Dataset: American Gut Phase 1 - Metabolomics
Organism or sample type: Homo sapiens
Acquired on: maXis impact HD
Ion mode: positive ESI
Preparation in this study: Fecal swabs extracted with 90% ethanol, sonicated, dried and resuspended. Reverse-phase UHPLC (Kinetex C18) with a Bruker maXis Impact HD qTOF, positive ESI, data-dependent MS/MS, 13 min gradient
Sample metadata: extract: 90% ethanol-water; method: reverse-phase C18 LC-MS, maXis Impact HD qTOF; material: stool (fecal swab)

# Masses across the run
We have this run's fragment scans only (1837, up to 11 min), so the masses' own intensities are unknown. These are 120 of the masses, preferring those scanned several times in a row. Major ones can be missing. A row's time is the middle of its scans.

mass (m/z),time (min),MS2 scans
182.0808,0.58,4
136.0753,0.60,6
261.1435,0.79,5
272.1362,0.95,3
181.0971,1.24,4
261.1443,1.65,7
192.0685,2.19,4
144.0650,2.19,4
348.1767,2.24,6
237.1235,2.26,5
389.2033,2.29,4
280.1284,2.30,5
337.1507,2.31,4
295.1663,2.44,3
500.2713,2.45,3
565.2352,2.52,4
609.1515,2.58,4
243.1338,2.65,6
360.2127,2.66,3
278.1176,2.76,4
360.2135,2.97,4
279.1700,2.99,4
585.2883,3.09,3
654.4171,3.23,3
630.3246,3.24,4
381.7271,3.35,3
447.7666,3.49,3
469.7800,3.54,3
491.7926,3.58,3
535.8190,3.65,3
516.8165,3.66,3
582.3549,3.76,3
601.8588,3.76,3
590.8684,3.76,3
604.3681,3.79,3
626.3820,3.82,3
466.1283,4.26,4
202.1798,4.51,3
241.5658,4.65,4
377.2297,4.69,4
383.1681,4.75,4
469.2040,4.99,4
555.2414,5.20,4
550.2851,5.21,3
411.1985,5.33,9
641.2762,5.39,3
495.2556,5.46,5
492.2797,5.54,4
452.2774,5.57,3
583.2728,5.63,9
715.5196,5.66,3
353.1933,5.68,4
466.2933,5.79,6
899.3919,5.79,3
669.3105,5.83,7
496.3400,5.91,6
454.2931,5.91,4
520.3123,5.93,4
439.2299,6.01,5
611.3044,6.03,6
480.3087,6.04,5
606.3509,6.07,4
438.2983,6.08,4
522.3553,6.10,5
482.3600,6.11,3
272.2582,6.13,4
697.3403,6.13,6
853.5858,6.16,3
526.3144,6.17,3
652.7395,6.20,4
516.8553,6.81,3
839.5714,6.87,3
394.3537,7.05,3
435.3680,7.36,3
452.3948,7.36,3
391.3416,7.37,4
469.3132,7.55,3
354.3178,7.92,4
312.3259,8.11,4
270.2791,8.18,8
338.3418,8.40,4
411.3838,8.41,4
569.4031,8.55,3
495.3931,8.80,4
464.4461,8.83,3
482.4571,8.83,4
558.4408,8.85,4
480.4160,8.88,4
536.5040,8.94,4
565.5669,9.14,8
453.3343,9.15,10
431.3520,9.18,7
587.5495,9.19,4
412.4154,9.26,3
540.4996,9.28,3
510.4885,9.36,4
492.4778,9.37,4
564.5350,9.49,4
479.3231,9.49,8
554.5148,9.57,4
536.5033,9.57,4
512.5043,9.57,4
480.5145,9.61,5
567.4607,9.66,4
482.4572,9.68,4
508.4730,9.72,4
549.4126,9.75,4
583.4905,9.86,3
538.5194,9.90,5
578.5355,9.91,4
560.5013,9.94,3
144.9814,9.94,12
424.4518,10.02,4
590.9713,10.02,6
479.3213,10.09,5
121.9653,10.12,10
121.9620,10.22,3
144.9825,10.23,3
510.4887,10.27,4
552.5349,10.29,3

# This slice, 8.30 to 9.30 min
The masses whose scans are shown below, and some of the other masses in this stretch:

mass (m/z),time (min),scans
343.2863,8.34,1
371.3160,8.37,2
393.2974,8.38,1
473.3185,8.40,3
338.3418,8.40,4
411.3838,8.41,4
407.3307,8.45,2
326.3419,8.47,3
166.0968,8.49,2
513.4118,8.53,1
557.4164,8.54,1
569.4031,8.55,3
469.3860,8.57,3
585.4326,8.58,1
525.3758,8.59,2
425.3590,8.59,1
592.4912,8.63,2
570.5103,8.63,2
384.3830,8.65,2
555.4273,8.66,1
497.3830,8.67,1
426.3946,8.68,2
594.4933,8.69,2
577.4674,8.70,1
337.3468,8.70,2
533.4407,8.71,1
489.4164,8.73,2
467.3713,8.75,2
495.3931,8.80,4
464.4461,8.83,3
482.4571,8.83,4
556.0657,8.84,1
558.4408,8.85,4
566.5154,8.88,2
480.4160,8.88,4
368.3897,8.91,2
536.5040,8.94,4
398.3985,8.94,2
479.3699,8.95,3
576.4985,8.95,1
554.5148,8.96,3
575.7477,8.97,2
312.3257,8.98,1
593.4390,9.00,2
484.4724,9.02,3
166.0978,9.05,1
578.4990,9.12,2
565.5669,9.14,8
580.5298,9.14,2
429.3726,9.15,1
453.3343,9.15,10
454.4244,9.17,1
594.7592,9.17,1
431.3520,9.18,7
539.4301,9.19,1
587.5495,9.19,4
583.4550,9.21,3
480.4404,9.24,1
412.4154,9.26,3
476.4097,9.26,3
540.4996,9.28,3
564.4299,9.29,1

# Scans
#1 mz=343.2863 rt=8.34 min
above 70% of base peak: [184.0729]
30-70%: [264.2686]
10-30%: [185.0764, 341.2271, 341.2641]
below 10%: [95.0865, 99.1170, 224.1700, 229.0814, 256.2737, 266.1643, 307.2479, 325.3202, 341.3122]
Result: By mass alone: 99.1170 C7H15+.

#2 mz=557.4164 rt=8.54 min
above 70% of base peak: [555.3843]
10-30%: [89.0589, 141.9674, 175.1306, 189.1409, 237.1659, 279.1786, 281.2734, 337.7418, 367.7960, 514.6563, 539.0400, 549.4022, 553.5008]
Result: By mass alone: 89.0589 C4H9O2+. Commonly read as 89.0589 (polyethylene glycol unit), though other structures fit.

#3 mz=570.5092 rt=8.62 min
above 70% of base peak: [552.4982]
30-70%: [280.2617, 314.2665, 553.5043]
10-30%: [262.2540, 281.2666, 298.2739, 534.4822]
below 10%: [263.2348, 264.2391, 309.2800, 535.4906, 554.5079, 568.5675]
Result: C34H68NO5+; most likely C34H67NO5 as [M+H]+. No structure assigned. Class: Sphingolipids.
Annotated peaks:
- 263.2348: C18H31O+
- 280.2617: C18H34NO+
- 298.2739: C18H36NO2+
- 314.2665: C18H36NO3+
- 552.4982: C34H66NO4+ loss of H2O

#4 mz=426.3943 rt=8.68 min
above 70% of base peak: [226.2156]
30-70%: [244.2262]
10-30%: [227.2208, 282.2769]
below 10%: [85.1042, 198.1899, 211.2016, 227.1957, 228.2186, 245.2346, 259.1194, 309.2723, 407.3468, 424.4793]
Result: C26H52NO3+; most likely C26H51NO3 as [M+H]+. No structure assigned. Class: Fatty Acyls.
Annotated peaks:
- 226.2156: C14H28NO+
- 244.2262: C14H30NO2+
- 282.2769: C18H36NO+

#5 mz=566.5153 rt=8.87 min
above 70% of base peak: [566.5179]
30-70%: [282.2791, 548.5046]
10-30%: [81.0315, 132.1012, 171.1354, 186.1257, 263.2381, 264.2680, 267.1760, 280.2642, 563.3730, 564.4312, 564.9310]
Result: Precursor loses H2O to 548.5046.

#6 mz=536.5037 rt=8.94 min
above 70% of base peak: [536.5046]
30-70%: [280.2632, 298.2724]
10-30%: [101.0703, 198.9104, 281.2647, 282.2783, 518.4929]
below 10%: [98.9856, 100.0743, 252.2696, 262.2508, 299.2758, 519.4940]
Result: C34H66NO3+; most likely C34H65NO3 as [M+H]+. No structure assigned.
Annotated peaks:
- 262.2508: C18H32N+
- 280.2632: C18H34NO+
- 282.2783: C18H36NO+
- 298.2724: C18H36NO2+
- 518.4929: C34H64NO2+ loss of H2O
- 536.5046: precursor

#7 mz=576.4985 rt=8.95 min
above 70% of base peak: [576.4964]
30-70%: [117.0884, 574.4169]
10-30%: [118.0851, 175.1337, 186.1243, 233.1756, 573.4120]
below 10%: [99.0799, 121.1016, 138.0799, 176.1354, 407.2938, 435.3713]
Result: Best ion formula, uncertain: C34H67NNaO4+. This ion alone may not settle the call.

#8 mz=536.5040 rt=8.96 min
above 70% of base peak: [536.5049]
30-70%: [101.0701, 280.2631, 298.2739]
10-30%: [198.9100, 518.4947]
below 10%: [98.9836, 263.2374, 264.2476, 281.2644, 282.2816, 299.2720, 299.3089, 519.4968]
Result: The ion is C34H66NO3+. A better scan would help confirm this.

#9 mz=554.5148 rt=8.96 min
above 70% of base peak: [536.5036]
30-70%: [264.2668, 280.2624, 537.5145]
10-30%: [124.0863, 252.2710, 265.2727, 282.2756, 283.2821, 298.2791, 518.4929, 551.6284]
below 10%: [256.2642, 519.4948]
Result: C34H68NO4+; most likely C34H67NO4 as [M+H]+. No structure assigned. A better scan would help confirm this.
Annotated peaks:
- 256.2642: C16H34NO+
- 264.2668: C18H34N+
- 280.2624: C18H34NO+
- 518.4929: C34H64NO2+ loss of 2 H2O
- 536.5036: C34H66NO3+ loss of H2O

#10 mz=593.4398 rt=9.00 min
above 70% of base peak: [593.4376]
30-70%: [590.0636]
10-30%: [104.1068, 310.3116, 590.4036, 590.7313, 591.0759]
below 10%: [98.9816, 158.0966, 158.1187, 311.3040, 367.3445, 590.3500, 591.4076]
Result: Best ion formula, uncertain: C30H61N2O9+. A better scan would help confirm this.

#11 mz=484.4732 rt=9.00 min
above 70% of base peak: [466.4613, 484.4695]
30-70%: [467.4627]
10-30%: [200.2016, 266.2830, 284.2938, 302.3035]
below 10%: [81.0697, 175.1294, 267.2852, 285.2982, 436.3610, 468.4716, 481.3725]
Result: C30H62NO3+; most likely C30H61NO3 as [M+H]+. No structure assigned. A better scan would help confirm this.
Annotated peaks:
- 81.0697: C6H9+
- 266.2830: C18H36N+
- 284.2938: C18H38NO+
- 302.3035: C18H40NO2+
- 466.4613: C30H60NO2+ loss of H2O
- 484.4695: precursor

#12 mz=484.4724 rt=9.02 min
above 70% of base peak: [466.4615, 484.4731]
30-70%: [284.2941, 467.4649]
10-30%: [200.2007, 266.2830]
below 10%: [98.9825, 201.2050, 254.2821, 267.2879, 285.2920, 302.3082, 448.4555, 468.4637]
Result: C30H61NO3, seen as [M+H]+: Cer 30:0;O2. Only the total of carbons and double bonds is known.
Annotated peaks:
- 200.2007: C12H26NO+
- 254.2821: C17H36N+
- 266.2830: C18H36N+
- 284.2941: C18H38NO+
- 466.4615: C30H60NO2+ loss of H2O
- 484.4731: precursor

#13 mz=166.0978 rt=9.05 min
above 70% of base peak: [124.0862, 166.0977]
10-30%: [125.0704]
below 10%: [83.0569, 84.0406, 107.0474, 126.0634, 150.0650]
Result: C8H12N3O+; most likely C8H11N3O as [M+H]+. No structure assigned. Class: Organonitrogen compounds.
Chance of each structure for C8H11N3O [M+H]+:
- 0.05 N-(4,6-dimethylpyrimidin-2-yl)acetamide, CC(=O)Nc1nc(C)cc(C)n1
- 0.05 N-(2,5-dimethylpyrimidin-4-yl)acetamide, CC(=O)Nc1nc(C)ncc1C (in silico)
- 0.90 something else
Annotated peaks:
- 124.0862: C6H10N3+ loss of C2H2O
- 125.0704: C6H9N2O+ loss of C2H3N
- 166.0977: precursor

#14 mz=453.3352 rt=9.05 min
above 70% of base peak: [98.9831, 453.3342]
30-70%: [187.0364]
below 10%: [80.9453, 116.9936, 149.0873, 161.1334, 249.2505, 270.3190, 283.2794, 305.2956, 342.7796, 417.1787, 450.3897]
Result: Best ion formula, uncertain: C30H45O3+. A better scan would help confirm this. Much of the strong signal is not assigned to this ion.

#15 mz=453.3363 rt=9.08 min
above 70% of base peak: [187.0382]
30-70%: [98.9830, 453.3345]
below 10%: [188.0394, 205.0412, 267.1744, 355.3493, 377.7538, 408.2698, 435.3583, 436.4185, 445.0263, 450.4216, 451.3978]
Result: Best ion formula, uncertain: C30H45O3+. A better scan would help confirm this.
Annotated peaks:
- 187.0382: C11H7O3+
- 267.1744: C19H23O+
- 453.3345: precursor

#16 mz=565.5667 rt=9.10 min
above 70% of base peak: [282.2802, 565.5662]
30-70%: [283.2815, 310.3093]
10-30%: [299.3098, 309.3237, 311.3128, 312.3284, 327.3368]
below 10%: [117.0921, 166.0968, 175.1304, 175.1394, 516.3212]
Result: Best ion formula, uncertain: C36H73N2O2+.

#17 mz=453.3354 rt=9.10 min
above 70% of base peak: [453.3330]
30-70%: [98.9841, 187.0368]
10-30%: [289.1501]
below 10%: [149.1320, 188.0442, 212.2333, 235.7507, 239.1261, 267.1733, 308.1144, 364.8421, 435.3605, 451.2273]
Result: Best ion formula, uncertain: C30H45O3+. A better scan would help confirm this. Much of the strong signal is not assigned to this ion.

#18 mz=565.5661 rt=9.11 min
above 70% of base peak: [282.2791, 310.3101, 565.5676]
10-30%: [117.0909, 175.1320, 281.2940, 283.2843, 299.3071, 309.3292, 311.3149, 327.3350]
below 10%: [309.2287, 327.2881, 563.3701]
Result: Likely N-[2-(hexadecanoylamino)ethyl]octadecanamide, CCCCCCCCCCCCCCCCCC(=O)NCCNC(=O)CCCCCCCCCCCCCCC or a close isomer (C36H72N2O2, [M+H]+).
Annotated peaks:
- 117.0909: C6H13O2+
- 281.2940: C18H37N2+
- 282.2791: C18H36NO+
- 310.3101: C20H40NO+
- 327.3350: C20H43N2O+
- 565.5676: precursor

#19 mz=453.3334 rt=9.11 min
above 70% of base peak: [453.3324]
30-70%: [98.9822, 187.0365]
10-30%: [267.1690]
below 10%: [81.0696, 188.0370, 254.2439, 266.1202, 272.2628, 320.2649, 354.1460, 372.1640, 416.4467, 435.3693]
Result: Best ion formula, uncertain: C30H45O3+. A better scan would help confirm this. Much of the strong signal is not assigned to this ion.

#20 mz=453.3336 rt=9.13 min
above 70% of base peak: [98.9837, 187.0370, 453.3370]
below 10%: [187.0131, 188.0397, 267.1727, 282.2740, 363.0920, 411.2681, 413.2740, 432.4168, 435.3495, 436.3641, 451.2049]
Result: Best ion formula, uncertain: C30H45O3+. A better scan would help confirm this. Much of the strong signal is not assigned to this ion.

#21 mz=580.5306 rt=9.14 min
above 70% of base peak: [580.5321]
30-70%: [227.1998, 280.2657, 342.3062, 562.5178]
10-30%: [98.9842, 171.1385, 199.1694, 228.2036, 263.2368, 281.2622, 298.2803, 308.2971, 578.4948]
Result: A weak lead: Cer 36:2;O3, C36H69NO4, [M+H]+.

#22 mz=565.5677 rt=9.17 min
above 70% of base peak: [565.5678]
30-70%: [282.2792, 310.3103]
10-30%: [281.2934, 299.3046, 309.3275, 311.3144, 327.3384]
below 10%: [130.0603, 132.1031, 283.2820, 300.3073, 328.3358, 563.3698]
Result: Likely N-[2-(hexadecanoylamino)ethyl]octadecanamide, CCCCCCCCCCCCCCCCCC(=O)NCCNC(=O)CCCCCCCCCCCCCCC or a close isomer (C36H72N2O2, [M+H]+). Class: Fatty Acyls. A better scan would help confirm this.
Annotated peaks:
- 281.2934: C18H37N2+
- 282.2792: C18H36NO+
- 299.3046: C18H39N2O+
- 310.3103: C20H40NO+
- 565.5678: precursor

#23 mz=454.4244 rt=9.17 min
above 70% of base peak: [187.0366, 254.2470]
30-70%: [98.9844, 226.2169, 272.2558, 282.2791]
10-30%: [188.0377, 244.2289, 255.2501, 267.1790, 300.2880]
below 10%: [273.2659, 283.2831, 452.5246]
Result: Best ion formula, uncertain: C28H56NO3+.
Chance of each structure for C28H55NO3 [M+H]+:
- 0.07 N-dodecanoyl-N-(2-hydroxyethyl)tetradecanamide, CCCCCCCCCCCCCC(=O)N(CCO)C(=O)CCCCCCCCCCC
- 0.04 [dodecanoyl(ethyl)amino] tetradecanoate, CCCCCCCCCCCCCC(=O)ON(CC)C(=O)CCCCCCCCCCC
- 0.89 something else
Annotated peaks:
- 226.2169: C14H28NO+
- 254.2470: C16H32NO+
- 272.2558: C16H34NO2+
- 282.2791: C18H36NO+
- 300.2880: C18H38NO2+

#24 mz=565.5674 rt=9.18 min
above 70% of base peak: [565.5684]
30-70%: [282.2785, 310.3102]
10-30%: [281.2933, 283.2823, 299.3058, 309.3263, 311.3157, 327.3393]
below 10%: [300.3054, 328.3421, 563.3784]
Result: Likely N-[2-(hexadecanoylamino)ethyl]octadecanamide, CCCCCCCCCCCCCCCCCC(=O)NCCNC(=O)CCCCCCCCCCCCCCC or a close isomer (C36H72N2O2, [M+H]+). Class: Fatty Acyls.
Annotated peaks:
- 281.2933: C18H37N2+
- 282.2785: C18H36NO+
- 299.3058: C18H39N2O+
- 309.3263: C20H41N2+
- 310.3102: C20H40NO+
- 565.5684: precursor

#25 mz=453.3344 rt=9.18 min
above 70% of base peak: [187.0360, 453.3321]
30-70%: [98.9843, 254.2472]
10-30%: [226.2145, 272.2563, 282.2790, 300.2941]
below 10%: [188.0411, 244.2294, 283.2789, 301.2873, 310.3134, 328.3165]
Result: Best ion formula, uncertain: C30H45O3+. A better scan would help confirm this. Much of the strong signal is not assigned to this ion.

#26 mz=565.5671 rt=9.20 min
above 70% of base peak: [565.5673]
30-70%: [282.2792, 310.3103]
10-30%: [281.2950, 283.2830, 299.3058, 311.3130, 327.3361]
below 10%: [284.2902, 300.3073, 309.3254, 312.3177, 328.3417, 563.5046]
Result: Likely N-[2-(hexadecanoylamino)ethyl]octadecanamide, CCCCCCCCCCCCCCCCCC(=O)NCCNC(=O)CCCCCCCCCCCCCCC or a close isomer (C36H72N2O2, [M+H]+). Class: Fatty Acyls.
Annotated peaks:
- 281.2950: C18H37N2+
- 282.2792: C18H36NO+
- 299.3058: C18H39N2O+
- 309.3254: C20H41N2+
- 310.3103: C20H40NO+
- 327.3361: C20H43N2O+
- 565.5673: precursor

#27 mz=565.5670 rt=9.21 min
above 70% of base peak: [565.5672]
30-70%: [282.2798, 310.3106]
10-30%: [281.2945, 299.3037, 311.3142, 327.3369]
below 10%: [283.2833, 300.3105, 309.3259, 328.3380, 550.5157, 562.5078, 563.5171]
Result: Likely N-[2-(hexadecanoylamino)ethyl]octadecanamide, CCCCCCCCCCCCCCCCCC(=O)NCCNC(=O)CCCCCCCCCCCCCCC or a close isomer (C36H72N2O2, [M+H]+). Class: Fatty Acyls.
Annotated peaks:
- 281.2945: C18H37N2+
- 282.2798: C18H36NO+
- 299.3037: C18H39N2O+
- 309.3259: C20H41N2+
- 310.3106: C20H40NO+
- 327.3369: C20H43N2O+
- 565.5672: precursor

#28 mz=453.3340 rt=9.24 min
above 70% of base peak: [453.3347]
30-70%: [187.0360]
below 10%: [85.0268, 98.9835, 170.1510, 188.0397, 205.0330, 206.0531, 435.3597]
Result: The ion is C30H45O3+. A better scan would help confirm this.

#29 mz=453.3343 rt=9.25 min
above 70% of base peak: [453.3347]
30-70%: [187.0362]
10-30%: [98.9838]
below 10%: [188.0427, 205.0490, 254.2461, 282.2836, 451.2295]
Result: Best ion formula, uncertain: C28H46NaO3+.
Chance of each structure for C28H46O3 [M+Na]+:
- 0.11 Cc1c(O)cc2c(c1C=O)OC(C)(CCCC(C)CCCC(C)CCCC(C)C)CC2
- 0.10 Cc1cc(O)c(C=O)c2c1OC(C)(CCCC(C)CCCC(C)CCCC(C)C)CC2
- 0.06 CC(=O)c1c(O)ccc2c1OC(C)(CCCC(C)CCCC(C)CCCC(C)C)CC2
- 0.04 CC(=O)c1cc2c(cc1O)OC(C)(CCCC(C)CCCC(C)CCCC(C)C)CC2
- 0.69 something else
Annotated peaks:
- 187.0362: C9H8NaO3+
- 453.3347: precursor

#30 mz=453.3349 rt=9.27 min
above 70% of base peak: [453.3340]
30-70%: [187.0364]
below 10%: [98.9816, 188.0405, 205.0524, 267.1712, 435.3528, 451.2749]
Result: The ion is C30H45O3+. A better scan would help confirm this.

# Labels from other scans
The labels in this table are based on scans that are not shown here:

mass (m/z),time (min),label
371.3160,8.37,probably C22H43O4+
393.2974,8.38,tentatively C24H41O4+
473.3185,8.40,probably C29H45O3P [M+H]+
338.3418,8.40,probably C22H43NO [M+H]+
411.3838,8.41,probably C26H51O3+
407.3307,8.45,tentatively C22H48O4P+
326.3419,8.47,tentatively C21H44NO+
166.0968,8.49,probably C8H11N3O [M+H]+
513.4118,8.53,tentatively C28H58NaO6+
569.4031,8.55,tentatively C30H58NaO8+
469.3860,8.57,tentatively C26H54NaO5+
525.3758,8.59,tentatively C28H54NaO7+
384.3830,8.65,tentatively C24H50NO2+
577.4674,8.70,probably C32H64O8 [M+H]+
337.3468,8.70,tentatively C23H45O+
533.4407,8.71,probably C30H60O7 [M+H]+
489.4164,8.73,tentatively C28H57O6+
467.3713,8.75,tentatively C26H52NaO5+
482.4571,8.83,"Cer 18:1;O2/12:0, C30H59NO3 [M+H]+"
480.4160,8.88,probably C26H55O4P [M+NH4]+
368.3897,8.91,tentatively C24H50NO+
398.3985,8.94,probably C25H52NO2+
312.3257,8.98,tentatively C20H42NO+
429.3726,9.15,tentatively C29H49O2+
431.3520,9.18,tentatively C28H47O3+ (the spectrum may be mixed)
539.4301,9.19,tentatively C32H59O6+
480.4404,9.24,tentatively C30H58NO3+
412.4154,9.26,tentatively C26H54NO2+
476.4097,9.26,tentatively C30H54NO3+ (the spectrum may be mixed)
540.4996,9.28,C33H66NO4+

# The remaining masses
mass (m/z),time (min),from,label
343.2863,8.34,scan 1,no label
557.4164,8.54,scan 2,no label
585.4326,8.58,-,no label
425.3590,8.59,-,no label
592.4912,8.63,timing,probably [M+Na]+ of the molecule that gives 570.5103 (C34H67NO5)
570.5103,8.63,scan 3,probably C34H67NO5 [M+H]+
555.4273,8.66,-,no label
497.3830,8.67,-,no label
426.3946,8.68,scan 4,probably C26H51NO3 [M+H]+
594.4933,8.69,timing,probably [M+NH4]+ of the molecule that gives 577.4674 (C32H64O8)
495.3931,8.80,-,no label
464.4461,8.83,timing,probably [M+H-H2O]+ of the molecule that gives 482.4571 (Cer 18:1;O2/12:0)
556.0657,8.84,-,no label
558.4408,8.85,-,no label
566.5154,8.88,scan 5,no label
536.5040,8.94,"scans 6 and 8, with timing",probably [M+H-H2O]+ of the molecule that gives 554.5148 (C34H67NO4)
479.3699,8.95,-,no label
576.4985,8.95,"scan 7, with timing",probably [M+Na]+ of the molecule that gives 554.5148 (C34H67NO4)
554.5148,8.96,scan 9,probably C34H67NO4 [M+H]+
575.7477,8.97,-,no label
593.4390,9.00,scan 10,tentatively C30H61N2O9+
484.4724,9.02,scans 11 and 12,"putatively Cer 30:0;O2, C30H61NO3 [M+H]+"
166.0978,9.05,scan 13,probably C8H11N3O [M+H]+
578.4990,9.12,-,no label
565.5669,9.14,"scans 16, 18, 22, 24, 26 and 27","likely N-[2-(hexadecanoylamino)ethyl]octadecanamide or an isomer, C36H72N2O2 [M+H]+, usually a lab contaminant"
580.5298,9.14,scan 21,"tentatively Cer 36:2;O3, C36H69NO4 [M+H]+"
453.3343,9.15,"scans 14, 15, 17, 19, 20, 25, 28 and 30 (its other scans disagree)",tentatively C30H45O3+ (the spectrum may be mixed)
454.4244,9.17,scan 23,tentatively C28H56NO3+
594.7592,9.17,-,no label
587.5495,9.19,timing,"probably [M+Na]+ of the molecule that gives 565.5669 (likely N-[2-(hexadecanoylamino)ethyl]octadecanamide or an isomer), usually a lab contaminant"
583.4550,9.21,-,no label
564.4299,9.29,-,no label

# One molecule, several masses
- At 8.63 min, 2 masses probably come from one molecule, C34H67NO5: 570.5103 [M+H]+ and 592.4912 [M+Na]+.
- At 8.70 min, 2 masses probably come from one molecule, C32H64O8: 577.4674 [M+H]+ and 594.4933 [M+NH4]+.
- At 8.83 min, 2 masses probably come from one molecule, Cer 18:1;O2/12:0 (C30H59NO3): 482.4571 [M+H]+ and 464.4461 [M+H-H2O]+.
- At 8.96 min, 3 masses probably come from one molecule, C34H67NO4: 554.5148 [M+H]+, 576.4985 [M+Na]+ and 536.5040 [M+H-H2O]+.
- At 9.14 min, 2 masses probably come from one molecule, likely N-[2-(hexadecanoylamino)ethyl]octadecanamide or an isomer (C36H72N2O2), usually a lab contaminant: 565.5669 [M+H]+ and 587.5495 [M+Na]+.